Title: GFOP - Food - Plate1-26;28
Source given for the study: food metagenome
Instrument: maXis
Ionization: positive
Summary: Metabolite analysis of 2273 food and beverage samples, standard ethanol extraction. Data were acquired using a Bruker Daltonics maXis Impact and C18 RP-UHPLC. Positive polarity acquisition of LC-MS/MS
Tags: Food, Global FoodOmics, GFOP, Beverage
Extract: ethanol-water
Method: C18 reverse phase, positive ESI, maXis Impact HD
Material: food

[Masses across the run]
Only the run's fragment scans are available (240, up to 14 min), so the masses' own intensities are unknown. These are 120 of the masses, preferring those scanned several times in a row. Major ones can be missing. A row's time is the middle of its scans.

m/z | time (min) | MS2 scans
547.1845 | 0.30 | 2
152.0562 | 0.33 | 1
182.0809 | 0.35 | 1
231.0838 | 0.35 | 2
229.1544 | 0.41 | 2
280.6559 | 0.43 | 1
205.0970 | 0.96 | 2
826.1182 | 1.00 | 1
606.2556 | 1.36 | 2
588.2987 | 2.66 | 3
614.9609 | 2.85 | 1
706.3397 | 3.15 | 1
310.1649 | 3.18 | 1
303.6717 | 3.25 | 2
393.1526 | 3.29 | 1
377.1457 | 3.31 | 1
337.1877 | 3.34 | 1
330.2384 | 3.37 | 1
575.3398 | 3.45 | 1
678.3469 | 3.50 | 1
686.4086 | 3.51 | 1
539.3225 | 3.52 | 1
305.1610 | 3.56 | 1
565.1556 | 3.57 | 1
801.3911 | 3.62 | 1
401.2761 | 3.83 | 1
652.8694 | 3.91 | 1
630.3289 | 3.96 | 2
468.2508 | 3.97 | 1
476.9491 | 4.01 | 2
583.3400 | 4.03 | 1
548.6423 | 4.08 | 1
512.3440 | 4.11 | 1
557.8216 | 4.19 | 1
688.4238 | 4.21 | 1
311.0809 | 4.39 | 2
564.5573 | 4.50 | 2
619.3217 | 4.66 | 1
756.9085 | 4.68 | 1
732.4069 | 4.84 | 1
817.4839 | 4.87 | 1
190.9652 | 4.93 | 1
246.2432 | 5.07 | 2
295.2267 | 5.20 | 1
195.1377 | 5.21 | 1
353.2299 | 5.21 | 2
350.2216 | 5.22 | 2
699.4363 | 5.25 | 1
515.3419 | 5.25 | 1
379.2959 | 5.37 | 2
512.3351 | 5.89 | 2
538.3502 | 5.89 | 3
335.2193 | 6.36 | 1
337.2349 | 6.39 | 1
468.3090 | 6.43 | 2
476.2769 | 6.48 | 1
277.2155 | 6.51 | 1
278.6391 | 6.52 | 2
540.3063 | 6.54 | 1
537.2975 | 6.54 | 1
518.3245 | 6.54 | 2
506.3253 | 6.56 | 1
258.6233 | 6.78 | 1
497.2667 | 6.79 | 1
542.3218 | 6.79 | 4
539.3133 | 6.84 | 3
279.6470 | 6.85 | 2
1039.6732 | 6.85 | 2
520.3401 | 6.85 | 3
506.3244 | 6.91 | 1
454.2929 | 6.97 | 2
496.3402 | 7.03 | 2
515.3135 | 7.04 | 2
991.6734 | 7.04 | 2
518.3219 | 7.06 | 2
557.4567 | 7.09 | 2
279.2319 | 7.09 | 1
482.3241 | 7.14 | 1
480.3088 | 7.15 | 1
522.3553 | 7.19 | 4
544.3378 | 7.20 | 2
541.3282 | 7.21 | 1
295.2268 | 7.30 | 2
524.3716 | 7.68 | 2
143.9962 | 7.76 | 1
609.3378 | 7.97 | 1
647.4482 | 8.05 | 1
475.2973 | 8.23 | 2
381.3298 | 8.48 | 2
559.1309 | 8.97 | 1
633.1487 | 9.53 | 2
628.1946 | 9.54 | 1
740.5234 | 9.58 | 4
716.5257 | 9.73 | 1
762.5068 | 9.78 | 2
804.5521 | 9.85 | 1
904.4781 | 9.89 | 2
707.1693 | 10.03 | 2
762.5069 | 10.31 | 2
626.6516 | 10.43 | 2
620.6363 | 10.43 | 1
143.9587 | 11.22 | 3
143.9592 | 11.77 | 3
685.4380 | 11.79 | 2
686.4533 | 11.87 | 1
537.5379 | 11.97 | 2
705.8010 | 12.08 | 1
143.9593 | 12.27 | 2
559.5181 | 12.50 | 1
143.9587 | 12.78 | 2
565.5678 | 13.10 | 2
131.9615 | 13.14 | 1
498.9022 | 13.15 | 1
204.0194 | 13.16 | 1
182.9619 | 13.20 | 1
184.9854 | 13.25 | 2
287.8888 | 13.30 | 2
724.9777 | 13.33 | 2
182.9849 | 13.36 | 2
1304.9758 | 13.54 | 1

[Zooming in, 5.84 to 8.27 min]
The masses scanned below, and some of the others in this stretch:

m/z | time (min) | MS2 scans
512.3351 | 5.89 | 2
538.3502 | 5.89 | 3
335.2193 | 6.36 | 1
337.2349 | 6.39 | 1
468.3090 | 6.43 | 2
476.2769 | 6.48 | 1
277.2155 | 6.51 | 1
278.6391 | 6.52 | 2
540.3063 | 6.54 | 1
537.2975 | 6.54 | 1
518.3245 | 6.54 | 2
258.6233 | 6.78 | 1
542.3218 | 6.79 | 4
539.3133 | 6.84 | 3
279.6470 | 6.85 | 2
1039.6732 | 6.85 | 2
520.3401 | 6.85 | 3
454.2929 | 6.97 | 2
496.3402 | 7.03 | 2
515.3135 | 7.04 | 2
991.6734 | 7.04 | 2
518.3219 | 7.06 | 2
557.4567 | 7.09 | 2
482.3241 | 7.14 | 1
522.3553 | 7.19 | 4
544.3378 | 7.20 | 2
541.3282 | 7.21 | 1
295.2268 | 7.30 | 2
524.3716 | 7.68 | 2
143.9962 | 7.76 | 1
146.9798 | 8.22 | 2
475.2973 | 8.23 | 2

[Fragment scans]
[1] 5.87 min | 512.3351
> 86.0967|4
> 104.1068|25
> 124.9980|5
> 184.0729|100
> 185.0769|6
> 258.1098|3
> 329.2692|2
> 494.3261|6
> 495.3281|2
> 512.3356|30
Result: Tentatively the lipid LPC 16:0;O (C24H50NO8P, [M+H]+). (p = 0.98)

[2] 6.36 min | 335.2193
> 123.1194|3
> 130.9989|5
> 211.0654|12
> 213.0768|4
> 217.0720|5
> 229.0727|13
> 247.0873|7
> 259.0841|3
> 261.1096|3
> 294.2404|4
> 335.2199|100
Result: Ion formula C18H32NaO4+; adduct and structure open. A better scan would help confirm this.

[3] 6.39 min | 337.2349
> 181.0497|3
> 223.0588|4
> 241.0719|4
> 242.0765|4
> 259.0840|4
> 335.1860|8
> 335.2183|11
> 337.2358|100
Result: Ion formula probably C18H34NaO4+.

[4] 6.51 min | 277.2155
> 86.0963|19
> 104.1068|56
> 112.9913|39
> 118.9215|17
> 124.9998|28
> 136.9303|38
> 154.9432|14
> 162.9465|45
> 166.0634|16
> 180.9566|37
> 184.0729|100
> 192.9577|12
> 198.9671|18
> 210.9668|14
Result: Low-mass fragments fit 86.0963 C5H12N+. Formula: undetermined. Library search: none.

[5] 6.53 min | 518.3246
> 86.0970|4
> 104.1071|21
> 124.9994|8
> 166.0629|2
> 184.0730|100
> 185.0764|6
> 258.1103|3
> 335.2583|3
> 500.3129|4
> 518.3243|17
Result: [M+H]+ of LPC 18:3, C26H48NO7P (rule-based lipid annotation). The chain is known only by its carbons and double bonds.

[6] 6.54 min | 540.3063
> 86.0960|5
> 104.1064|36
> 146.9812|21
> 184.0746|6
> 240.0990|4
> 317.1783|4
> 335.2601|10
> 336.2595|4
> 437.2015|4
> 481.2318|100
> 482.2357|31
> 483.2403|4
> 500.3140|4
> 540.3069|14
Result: Comes out with scan 5, and together they fit one molecule, C26H48NO7P, as [M+H]+ there and [M+Na]+ here. So this ion is probably C26H48NNaO7P+.

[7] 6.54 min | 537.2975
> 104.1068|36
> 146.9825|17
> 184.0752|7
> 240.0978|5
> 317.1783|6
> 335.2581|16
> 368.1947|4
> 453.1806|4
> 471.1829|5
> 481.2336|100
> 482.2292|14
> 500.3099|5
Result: Precursor loses C4H8 to 481.2336. Low-mass fragments fit 104.1068 C5H14NO+. Often a marker: 104.1068 (choline); isomers are possible. Formula: undetermined. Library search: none.

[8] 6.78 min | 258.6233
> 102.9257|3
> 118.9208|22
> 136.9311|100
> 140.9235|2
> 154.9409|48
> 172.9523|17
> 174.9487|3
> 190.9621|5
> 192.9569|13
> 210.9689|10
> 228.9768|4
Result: Likely inorganic or metal-containing ion. (p = 0.80)

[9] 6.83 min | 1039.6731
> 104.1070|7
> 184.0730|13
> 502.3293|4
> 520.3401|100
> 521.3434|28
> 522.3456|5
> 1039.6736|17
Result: Ion formula probably C52H101N2O14P2+. Much of the strong signal is not assigned to this ion.

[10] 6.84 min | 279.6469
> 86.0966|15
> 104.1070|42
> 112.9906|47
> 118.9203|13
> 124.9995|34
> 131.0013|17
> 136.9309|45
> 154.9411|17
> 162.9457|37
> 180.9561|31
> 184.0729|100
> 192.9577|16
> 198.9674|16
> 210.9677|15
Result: Formula: undetermined. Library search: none.

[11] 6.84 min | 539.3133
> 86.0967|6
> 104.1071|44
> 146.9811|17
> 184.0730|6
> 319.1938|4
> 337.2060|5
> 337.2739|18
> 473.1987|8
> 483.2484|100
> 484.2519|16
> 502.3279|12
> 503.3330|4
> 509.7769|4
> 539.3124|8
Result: Precursor loses C4H8 to 483.2484. Ion formula probably C29H48O7P+. This ion alone may not settle the call. (p = 0.52)

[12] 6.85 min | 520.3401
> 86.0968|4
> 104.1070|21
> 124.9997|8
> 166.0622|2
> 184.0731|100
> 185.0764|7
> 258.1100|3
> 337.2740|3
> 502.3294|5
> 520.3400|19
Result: Level 3: LPC 18:2 | C26H50NO7P | [M+H]+. Double-bond position and branching are not determined.

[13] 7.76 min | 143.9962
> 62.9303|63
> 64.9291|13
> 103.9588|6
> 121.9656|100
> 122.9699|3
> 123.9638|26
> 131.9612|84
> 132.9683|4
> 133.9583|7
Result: Likely inorganic or metal-containing ion. (p = 0.80)

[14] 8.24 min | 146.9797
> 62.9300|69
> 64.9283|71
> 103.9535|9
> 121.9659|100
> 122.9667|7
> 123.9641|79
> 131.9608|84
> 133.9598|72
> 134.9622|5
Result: Likely inorganic or metal-containing ion. (p = 0.80)

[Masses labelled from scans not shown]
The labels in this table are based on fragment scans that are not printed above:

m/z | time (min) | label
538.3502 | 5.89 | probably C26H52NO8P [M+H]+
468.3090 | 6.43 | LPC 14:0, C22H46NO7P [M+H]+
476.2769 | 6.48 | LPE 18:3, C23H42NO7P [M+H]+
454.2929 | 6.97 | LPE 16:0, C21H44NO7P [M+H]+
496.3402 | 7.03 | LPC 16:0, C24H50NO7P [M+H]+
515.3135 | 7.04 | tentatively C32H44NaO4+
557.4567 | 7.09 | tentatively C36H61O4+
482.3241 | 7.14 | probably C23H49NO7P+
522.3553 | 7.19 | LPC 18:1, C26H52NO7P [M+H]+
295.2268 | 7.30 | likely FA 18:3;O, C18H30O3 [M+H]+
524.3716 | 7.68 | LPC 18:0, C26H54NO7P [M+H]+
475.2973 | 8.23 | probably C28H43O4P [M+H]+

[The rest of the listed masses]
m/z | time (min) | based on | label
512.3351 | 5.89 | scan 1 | tentatively LPC 16:0;O, C24H50NO8P [M+H]+
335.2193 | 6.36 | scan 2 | probably C18H32NaO4+
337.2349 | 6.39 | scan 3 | tentatively C18H34NaO4+
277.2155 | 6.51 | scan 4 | unassigned
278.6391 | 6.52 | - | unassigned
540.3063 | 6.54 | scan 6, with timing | probably [M+Na]+ of the molecule that gives 518.3245 (LPC 18:3)
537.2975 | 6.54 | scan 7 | unassigned
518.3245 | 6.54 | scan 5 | LPC 18:3, C26H48NO7P [M+H]+
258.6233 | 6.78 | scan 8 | probably an inorganic or metal-containing ion
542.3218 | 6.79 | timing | probably [M+Na]+ of the molecule that gives 520.3401 (LPC 18:2)
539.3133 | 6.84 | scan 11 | tentatively C29H48O7P+
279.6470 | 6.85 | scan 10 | unassigned
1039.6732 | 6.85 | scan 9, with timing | probably [2M+H]+ of the molecule that gives 520.3401 (LPC 18:2)
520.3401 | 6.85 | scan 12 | LPC 18:2, C26H50NO7P [M+H]+
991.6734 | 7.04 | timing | probably [2M+H]+ of the molecule that gives 496.3402 (LPC 16:0)
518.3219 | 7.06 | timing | probably [M+Na]+ of the molecule that gives 496.3402 (LPC 16:0)
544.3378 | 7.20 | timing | probably [M+Na]+ of the molecule that gives 522.3553 (LPC 18:1)
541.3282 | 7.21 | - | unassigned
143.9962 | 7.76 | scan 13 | probably an inorganic or metal-containing ion
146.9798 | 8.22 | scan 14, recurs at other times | probably an inorganic or metal-containing ion (perhaps background, or a peak's tail)

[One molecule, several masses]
- At 6.54 min, 2 masses probably come from one molecule, LPC 18:3 (C26H48NO7P): 518.3245 [M+H]+ and 540.3063 [M+Na]+.
- At 6.85 min, 3 masses probably come from one molecule, LPC 18:2 (C26H50NO7P): 520.3401 [M+H]+, 542.3218 [M+Na]+ and 1039.6732 [2M+H]+.
- At 7.03 min, 3 masses probably come from one molecule, LPC 16:0 (C24H50NO7P): 496.3402 [M+H]+, 518.3219 [M+Na]+ and 991.6734 [2M+H]+.
- At 7.19 min, 2 masses probably come from one molecule, LPC 18:1 (C26H52NO7P): 522.3553 [M+H]+ and 544.3378 [M+Na]+.